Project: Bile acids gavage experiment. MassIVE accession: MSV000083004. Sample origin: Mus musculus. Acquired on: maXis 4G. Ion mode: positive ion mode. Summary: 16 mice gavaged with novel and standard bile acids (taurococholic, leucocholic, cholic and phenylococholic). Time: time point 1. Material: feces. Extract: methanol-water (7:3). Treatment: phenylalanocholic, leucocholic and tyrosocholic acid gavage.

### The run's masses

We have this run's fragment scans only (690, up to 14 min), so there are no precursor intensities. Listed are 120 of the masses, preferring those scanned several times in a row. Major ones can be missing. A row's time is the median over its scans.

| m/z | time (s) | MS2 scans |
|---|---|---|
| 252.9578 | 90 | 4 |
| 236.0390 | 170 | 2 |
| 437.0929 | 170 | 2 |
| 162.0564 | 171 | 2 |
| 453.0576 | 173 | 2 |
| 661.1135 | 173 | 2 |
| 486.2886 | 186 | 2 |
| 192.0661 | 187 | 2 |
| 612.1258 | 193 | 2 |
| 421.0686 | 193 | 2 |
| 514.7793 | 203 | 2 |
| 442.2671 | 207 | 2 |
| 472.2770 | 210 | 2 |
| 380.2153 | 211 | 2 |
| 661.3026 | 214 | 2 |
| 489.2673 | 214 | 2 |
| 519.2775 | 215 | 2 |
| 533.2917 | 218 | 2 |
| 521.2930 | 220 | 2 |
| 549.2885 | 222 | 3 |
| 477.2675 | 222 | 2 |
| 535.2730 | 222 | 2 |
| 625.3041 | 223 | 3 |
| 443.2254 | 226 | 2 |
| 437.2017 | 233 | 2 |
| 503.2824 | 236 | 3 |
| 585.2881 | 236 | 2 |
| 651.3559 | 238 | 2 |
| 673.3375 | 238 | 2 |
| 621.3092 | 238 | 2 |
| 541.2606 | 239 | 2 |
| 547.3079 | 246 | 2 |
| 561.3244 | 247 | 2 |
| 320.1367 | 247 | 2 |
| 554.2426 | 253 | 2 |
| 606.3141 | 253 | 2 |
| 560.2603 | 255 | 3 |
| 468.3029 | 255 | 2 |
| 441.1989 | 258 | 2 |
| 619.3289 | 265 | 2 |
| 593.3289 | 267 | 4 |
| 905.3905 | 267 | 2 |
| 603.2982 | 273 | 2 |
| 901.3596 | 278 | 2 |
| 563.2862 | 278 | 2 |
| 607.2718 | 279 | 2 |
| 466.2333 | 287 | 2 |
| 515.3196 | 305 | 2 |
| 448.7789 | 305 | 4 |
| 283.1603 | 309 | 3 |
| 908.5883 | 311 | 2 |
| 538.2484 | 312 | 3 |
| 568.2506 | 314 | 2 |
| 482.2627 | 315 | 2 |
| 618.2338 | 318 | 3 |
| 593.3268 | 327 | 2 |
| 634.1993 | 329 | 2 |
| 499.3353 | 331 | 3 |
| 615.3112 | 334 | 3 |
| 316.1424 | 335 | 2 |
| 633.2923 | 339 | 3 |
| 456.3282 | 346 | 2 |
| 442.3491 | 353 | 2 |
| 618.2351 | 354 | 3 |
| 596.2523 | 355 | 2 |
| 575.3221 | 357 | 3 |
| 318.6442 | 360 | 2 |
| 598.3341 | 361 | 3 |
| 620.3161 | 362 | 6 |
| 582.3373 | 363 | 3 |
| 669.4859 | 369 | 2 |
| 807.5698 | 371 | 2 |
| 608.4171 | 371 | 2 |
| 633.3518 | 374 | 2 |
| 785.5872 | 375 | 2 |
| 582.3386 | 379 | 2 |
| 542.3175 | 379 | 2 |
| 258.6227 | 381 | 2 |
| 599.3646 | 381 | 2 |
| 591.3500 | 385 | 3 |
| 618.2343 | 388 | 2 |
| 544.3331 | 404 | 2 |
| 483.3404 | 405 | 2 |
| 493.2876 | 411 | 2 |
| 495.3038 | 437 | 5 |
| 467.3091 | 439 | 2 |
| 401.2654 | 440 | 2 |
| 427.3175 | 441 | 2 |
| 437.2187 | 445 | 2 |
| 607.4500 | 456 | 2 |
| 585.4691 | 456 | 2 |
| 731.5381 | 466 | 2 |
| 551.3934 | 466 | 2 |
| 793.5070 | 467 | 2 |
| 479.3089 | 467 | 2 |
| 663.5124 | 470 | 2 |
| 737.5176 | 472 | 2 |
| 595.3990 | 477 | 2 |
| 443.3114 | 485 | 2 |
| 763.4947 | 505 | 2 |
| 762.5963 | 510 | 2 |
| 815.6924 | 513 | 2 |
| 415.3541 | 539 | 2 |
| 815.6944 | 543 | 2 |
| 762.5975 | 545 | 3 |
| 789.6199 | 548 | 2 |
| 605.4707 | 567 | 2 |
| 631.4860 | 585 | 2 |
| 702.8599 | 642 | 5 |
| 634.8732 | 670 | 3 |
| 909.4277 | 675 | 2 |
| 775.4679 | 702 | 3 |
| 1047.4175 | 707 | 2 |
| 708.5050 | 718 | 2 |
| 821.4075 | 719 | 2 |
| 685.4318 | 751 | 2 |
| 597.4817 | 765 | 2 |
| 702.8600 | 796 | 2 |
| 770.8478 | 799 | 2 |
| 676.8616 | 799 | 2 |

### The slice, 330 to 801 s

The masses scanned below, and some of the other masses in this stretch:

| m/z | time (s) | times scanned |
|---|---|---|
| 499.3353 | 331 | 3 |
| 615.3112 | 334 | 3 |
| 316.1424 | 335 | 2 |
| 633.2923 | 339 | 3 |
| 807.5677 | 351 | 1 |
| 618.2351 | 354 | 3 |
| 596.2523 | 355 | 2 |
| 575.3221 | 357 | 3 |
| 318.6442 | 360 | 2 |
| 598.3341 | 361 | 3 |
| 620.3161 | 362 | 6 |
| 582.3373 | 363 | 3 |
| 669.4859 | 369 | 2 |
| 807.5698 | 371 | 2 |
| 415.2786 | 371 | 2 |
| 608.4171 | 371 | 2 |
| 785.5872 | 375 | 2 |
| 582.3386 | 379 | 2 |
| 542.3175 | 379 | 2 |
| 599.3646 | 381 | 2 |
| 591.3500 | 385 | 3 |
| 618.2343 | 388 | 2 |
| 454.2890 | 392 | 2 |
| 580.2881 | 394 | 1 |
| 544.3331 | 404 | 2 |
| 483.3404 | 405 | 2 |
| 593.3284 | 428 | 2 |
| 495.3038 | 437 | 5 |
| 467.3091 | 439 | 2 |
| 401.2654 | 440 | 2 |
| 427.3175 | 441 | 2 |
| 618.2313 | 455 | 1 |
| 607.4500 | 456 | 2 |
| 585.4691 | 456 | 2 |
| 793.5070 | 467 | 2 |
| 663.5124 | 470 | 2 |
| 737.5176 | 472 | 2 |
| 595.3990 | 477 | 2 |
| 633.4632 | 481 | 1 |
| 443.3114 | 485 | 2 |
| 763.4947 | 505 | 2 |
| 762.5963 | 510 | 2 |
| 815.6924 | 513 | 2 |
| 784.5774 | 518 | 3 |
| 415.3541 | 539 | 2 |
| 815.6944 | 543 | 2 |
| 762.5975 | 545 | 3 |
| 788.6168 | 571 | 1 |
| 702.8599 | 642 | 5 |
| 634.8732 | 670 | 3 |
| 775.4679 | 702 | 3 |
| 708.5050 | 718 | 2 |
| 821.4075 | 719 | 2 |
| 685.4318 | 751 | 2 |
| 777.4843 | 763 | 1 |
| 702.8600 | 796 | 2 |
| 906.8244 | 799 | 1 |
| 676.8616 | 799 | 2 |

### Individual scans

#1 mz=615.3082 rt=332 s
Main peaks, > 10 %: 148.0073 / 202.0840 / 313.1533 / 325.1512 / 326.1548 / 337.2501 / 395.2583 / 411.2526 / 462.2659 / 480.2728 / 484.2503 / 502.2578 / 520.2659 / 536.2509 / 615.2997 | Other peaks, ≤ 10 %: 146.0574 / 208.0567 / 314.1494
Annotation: Tentatively Urobilinogen, CCC1=C(C)C(Cc2[nH]c(Cc3[nH]c(CC4NC(=O)C(C)=C4CC)c(C)c3CCC(=O)O)c(CCC(=O)O)c2C)NC1=O (C33H44N4O6, [M+Na]+). Class: Tetrapyrroles and derivatives. This scan alone may not settle the call.
Structure candidates for C33H44N4O6 [M+Na]+, most likely first:
- Urobilinogen, CCC1=C(C)C(Cc2[nH]c(Cc3[nH]c(CC4NC(=O)C(C)=C4CC)c(C)c3CCC(=O)O)c(CCC(=O)O)c2C)NC1=O (68%)
- CCC1=C(C)C(Cc2[nH]c(Cc3[nH]c(CC4NC(=O)C(CC)=C4C)c(C)c3CCC(=O)O)c(CCC(=O)O)c2C)NC1=O (7%)
- something else (25%)
Fragment ions:
- 462.2659: C29H36NO4+
- 520.2659: C29H39NNaO6+ loss of C4H5N3

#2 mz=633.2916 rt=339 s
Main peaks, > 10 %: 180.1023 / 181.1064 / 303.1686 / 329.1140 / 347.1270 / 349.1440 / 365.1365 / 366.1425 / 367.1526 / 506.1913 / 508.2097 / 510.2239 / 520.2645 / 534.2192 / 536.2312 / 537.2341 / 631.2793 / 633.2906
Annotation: Tentative formulas, best first: C39H41N2O6+, score 0.26.

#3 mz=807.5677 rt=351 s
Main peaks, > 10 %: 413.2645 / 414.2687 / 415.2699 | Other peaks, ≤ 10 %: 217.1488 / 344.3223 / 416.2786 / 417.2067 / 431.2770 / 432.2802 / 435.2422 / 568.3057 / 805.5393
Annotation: Ion formula C48H80NaO8+; adduct and structure open. Class: Steroids and steroid derivatives.
Structure candidates for C24H40O4 [2M+Na]+, most likely first:
- ChenoDeoxyCholic acid, CC(CCC(=O)O)C1CCC2C3C(O)CC4CC(O)CCC4(C)C3CCC12C (12%)
- Hyodeoxycholic acid, CC(CCC(=O)O)C1CCC2C3CC(O)C4CC(O)CCC4(C)C3CCC12C (9%)
- CC(CCC(=O)O)C1CCC2C3CCC4CC(O)CCC4(C)C3C(O)CC12C (7%)
- Isodeoxycholic acid, CC(CCC(=O)O)C1CCC2C3C(O)CC4CCCCC4(C)C3CC(O)C12C (3%)
- something else (69%)
Fragment ions:
- 413.2645: C24H38NaO4+

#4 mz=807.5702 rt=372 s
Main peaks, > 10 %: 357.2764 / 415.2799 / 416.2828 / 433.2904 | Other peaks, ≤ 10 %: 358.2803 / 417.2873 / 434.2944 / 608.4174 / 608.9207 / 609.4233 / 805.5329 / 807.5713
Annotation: Ion formula C48H80NaO8+; adduct and structure open. Class: Steroids and steroid derivatives.
Fragment ions:
- 357.2764: C22H38NaO2+
- 415.2799: C24H40NaO4+
- 807.5713: C48H80NaO8+ precursor

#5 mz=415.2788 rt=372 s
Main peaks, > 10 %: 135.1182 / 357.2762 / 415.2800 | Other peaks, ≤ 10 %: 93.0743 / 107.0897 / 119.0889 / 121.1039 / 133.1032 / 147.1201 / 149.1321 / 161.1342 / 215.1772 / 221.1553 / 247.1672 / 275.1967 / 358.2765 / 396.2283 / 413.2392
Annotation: Likely ChenoDeoxyCholic acid, CC(CCC(=O)O)C1CCC2C3C(O)CC4CC(O)CCC4(C)C3CCC12C or a close isomer (C24H40O4, [M+Na]+).

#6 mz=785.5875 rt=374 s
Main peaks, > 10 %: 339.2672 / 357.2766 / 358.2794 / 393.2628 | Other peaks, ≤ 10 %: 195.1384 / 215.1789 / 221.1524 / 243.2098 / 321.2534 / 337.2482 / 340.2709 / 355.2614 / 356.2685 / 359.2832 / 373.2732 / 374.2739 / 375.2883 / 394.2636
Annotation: Comes out with scan 5, and together they fit one molecule, C24H40O4, as [M+Na]+ there and [2M+H]+ here. So this ion is probably C48H81O8+.
Fragment ions:
- 339.2672: C24H35O+
- 355.2614: C24H35O2+
- 357.2766: C24H37O2+
- 373.2732: C24H37O3+
- 375.2883: C24H39O3+
- 393.2628: C23H37O5+

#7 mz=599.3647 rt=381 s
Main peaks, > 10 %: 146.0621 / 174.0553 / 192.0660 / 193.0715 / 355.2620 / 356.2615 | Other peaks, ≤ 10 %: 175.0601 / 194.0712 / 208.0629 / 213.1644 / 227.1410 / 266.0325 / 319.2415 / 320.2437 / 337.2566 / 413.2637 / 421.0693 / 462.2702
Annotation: Likely formula C34H47NO7 ([M+NH4]+, ion C34H51N2O7+). Class: Steroids and steroid derivatives.
Structure candidates for C34H47NO7 [M+NH4]+, most likely first:
- CC(CCC(=O)O)C1CCC2C3C(O)CC4CC(OC(=O)CC5C(=O)Nc6ccccc65)CCC4(C)C3CC(O)C12C (in silico) (15%)
- something else (85%)
Fragment ions:
- 174.0553: C10H8NO2+
- 192.0660: C10H10NO3+
- 213.1644: C16H21+
- 227.1410: C11H19N2O3+
- 319.2415: C24H31+
- 320.2437: C16H34NO5+
- 337.2566: C17H37O6+
- 356.2615: C23H34NO2+
- 413.2637: C21H37N2O6+

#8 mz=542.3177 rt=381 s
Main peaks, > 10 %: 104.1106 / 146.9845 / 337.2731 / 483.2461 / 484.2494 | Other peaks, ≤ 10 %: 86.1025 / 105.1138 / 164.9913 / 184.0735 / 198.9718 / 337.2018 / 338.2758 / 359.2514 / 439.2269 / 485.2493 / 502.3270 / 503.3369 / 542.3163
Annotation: Likely formula C26H50NO7P ([M+Na]+, ion C26H50NNaO7P+). Class: Glycerophospholipids.
Fragment ions:
- 146.9845: C4H4O4P+
- 483.2461: C23H41NaO7P+ loss of C3H9N
- 542.3163: C26H50NNaO7P+ precursor

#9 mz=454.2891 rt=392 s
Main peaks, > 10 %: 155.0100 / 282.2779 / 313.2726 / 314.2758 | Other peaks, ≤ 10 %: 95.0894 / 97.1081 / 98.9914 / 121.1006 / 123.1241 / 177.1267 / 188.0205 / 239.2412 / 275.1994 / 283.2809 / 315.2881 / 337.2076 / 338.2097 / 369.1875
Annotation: Fragments are those of a lysophosphatidylethanolamine. Mass fits LPE 16:0, C21H44NO7P, as [M+H]+. The spectrum gives chain length, not branching or attachment site.
Fragment ions:
- 121.1006: C9H13+
- 155.0100: C3H8O5P+
- 282.2779: C18H36NO+
- 313.2726: C19H37O3+

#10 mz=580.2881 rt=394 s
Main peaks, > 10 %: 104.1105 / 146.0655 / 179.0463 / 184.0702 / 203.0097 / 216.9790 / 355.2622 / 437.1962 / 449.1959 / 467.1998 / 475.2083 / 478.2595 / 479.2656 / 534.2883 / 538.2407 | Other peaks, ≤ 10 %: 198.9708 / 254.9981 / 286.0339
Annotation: Losses from the precursor: CH2O2 to 534.2883.

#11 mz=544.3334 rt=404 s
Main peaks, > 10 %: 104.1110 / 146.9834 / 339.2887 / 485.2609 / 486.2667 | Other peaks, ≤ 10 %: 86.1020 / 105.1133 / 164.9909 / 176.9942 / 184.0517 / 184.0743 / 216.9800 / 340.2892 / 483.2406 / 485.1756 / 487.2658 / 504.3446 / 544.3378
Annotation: Likely formula C26H52NO7P ([M+Na]+, ion C26H52NNaO7P+). Class: Glycerophospholipids.
Fragment ions:
- 146.9834: C4H4O4P+
- 485.2609: C23H43NaO7P+ loss of C3H9N
- 544.3378: C26H52NNaO7P+ precursor

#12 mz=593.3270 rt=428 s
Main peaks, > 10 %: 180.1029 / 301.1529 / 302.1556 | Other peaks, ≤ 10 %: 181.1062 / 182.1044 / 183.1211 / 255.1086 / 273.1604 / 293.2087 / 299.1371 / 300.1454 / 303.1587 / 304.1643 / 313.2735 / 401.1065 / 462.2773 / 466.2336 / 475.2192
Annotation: Ion formula C33H45N4O6+; adduct and structure open. Class: Tetrapyrroles and derivatives.
Fragment ions:
- 180.1029: C10H14NO2+

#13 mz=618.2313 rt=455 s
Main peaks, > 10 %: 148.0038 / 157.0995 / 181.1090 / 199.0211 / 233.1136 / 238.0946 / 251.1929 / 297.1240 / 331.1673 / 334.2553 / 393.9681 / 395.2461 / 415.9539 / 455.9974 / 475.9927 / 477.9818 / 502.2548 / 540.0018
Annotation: Ion formula probably C26H45NNaO10S2+. This scan alone may not settle the call.
Fragment ions:
- 233.1136: C12H18NaO3+
- 238.0946: C9H20NO2S2+

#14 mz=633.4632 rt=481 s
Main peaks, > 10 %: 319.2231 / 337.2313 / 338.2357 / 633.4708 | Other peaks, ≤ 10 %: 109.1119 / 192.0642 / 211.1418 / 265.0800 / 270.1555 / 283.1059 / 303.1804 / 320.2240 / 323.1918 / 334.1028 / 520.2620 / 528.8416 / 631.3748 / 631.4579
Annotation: Ion formula probably C36H66NaO7+. This scan alone may not settle the call. Some main peaks are unassigned, so the spectrum may be mixed.

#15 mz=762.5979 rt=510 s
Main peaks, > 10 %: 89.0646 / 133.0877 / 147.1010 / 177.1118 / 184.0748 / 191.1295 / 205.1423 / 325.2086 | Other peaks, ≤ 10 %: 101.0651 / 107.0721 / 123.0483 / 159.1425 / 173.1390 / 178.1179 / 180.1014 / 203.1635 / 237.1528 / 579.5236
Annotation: [M+H]+ of PC 34:0, C42H84NO8P (rule-based lipid annotation). Only the total of carbons and double bonds is known.
Fragment ions:
- 147.1010: C7H15O3+
- 180.1014: C10H14NO2+
- 191.1295: C9H19O4+
- 203.1635: C11H23O3+
- 205.1423: C10H21O4+

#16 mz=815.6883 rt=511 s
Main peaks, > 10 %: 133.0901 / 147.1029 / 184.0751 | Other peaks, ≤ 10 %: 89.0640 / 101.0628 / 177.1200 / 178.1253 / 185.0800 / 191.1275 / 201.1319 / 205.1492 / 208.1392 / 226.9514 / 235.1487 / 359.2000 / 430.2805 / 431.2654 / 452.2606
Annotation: Probably SM 42:1;O2, C47H95N2O6P, as [M+H]+. This scan alone may not settle the call.
Fragment ions:
- 147.1029: C7H15O3+
- 235.1487: C18H19+
- 431.2654: C21H40N2O5P+

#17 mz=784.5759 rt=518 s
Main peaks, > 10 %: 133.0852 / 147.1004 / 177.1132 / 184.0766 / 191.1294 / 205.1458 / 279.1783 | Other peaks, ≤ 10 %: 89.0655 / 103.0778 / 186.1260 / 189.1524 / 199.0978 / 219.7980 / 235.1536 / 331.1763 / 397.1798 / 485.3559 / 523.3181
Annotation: Ion formula probably C44H83NO8P+.
Fragment ions:
- 184.0766: C12H10NO+
- 191.1294: C9H19O4+
- 199.0978: C10H15O4+
- 205.1458: C13H19NO+•
- 235.1536: C11H23O5+

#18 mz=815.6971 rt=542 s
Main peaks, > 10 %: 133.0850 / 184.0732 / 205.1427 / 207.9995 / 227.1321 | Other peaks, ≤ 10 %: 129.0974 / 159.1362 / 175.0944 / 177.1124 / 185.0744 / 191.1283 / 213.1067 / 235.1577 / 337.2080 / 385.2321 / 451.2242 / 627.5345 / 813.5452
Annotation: [M+H]+ of SM 42:1;O2, C47H95N2O6P (rule-based lipid annotation).
Fragment ions:
- 184.0732: C5H15NO4P+
- 207.9995: C5H7NO6P+

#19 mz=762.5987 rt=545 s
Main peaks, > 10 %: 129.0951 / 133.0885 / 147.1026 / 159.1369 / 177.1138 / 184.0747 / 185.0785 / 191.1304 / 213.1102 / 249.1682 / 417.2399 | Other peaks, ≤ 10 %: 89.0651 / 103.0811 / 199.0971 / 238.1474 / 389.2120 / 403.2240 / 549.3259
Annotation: Fragments are those of a phosphatidylcholine. Mass fits PC 34:0, C42H84NO8P, as [M+H]+. Only the total of carbons and double bonds is known.
Fragment ions:
- 147.1026: C7H15O3+
- 191.1304: C12H17NO+•
- 199.0971: C10H15O4+
- 249.1682: C12H25O5+
- 403.2240: C20H36O6P+

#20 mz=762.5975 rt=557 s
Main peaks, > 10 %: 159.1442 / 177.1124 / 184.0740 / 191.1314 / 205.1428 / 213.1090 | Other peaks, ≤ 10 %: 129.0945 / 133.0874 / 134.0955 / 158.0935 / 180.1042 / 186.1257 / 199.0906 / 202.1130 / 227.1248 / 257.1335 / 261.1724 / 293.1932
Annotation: [M+H]+ of PC 34:0, C42H84NO8P (rule-based lipid annotation).
Fragment ions:
- 134.0955: C9H12N+
- 184.0740: C5H15NO4P+
- 191.1314: C12H17NO+•
- 205.1428: C10H21O4+
- 257.1335: C20H17+

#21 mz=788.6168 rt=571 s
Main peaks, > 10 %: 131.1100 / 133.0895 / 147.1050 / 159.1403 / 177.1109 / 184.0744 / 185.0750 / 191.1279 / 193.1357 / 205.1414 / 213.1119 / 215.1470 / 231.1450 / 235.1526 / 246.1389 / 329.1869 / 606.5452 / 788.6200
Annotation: Ion formula probably C44H87NO8P+. This scan alone may not settle the call.
Fragment ions:
- 133.0895: C9H11N+•
- 147.1050: C10H13N+•
- 184.0744: C5H15NO4P+
- 191.1279: C9H19O4+
- 213.1119: C11H17O4+
- 235.1526: C11H23O5+
- 329.1869: C17H30O4P+
- 606.5452: C38H72NO4+
- 788.6200: C44H87NO8P+ precursor

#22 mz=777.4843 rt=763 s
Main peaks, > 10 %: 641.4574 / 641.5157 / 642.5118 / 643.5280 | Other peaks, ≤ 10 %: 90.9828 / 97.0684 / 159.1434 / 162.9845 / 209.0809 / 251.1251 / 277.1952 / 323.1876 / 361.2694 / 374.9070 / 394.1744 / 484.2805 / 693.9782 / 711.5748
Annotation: Ion formula probably C42H75KO8P+. This ion alone may not settle the call.
Fragment ions:
- 209.0809: C11H13O4+
- 643.5280: C41H71O5+

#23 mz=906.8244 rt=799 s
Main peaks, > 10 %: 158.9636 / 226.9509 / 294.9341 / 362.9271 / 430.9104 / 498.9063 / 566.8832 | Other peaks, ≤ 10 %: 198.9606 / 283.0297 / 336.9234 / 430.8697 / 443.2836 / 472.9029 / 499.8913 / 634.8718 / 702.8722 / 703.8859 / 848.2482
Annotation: Likely salt cluster ion.

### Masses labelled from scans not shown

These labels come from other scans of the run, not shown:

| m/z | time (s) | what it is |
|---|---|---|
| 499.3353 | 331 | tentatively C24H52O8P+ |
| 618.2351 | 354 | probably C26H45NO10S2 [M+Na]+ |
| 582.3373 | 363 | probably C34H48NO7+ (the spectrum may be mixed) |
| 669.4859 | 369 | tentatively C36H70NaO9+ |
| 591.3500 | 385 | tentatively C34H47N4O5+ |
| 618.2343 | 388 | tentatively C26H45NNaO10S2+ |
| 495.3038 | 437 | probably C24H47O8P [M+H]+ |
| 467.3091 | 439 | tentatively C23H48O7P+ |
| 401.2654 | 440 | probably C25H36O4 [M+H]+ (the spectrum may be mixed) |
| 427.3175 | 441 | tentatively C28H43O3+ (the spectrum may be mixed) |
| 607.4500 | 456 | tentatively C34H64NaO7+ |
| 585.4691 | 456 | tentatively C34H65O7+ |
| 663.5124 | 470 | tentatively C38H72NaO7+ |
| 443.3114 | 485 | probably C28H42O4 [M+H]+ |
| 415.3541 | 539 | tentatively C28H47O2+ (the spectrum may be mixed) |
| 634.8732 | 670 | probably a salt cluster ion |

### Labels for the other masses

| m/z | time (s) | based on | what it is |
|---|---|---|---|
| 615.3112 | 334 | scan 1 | tentatively Urobilinogen, C33H44N4O6 [M+Na]+ |
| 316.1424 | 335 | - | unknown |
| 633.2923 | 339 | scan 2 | unknown |
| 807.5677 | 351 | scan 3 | C48H80NaO8+ |
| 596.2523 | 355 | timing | probably [M+H]+ of the molecule that gives 618.2351 (C26H45NO10S2) |
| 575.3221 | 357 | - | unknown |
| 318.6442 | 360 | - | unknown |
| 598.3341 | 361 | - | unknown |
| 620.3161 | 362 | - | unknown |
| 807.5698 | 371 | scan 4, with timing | probably [2M+Na]+ of the molecule that gives 415.2786 (likely ChenoDeoxyCholic acid or an isomer) |
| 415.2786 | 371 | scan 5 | likely ChenoDeoxyCholic acid or an isomer, C24H40O4 [M+Na]+ |
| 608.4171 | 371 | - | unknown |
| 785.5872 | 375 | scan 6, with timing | probably [2M+H]+ of the molecule that gives 415.2786 (likely ChenoDeoxyCholic acid or an isomer) |
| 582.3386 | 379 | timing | probably [M+H]+ of the molecule that gives 599.3646 (C34H47NO7) |
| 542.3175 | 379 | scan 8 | probably C26H50NO7P [M+Na]+ |
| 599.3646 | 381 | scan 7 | probably C34H47NO7 [M+NH4]+ |
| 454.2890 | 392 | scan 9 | LPE 16:0, C21H44NO7P [M+H]+ |
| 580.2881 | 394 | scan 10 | unknown |
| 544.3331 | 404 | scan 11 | probably C26H52NO7P [M+Na]+ |
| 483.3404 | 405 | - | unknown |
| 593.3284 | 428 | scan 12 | C33H45N4O6+ |
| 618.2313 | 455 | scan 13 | tentatively C26H45NNaO10S2+ |
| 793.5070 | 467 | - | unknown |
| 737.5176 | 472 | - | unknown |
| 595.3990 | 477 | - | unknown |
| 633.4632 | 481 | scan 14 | tentatively C36H66NaO7+ (the spectrum may be mixed) |
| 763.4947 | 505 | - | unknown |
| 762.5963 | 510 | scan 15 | PC 34:0, C42H84NO8P [M+H]+ |
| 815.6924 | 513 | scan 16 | likely SM 42:1;O2, C47H95N2O6P [M+H]+ |
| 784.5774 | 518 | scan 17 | tentatively C44H83NO8P+ |
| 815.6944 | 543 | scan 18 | SM 42:1;O2, C47H95N2O6P [M+H]+ |
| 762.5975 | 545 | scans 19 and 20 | PC 34:0, C42H84NO8P [M+H]+ |
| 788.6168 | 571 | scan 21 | tentatively C44H87NO8P+ |
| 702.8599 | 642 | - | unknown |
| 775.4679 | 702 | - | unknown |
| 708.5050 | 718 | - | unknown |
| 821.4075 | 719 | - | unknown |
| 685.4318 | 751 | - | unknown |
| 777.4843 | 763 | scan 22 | tentatively C42H75KO8P+ |
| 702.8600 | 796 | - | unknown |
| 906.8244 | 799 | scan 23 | probably a salt cluster ion |
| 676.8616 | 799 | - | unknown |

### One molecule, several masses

- At 354 s, 2 masses probably come from one molecule, C26H45NO10S2: 618.2351 [M+Na]+ and 596.2523 [M+H]+.
- At 371 s, 3 masses probably come from one molecule, likely ChenoDeoxyCholic acid or an isomer (C24H40O4): 415.2786 [M+Na]+, 785.5872 [2M+H]+ and 807.5698 [2M+Na]+.
- At 381 s, 2 masses probably come from one molecule, C34H47NO7: 599.3646 [M+NH4]+ and 582.3386 [M+H]+.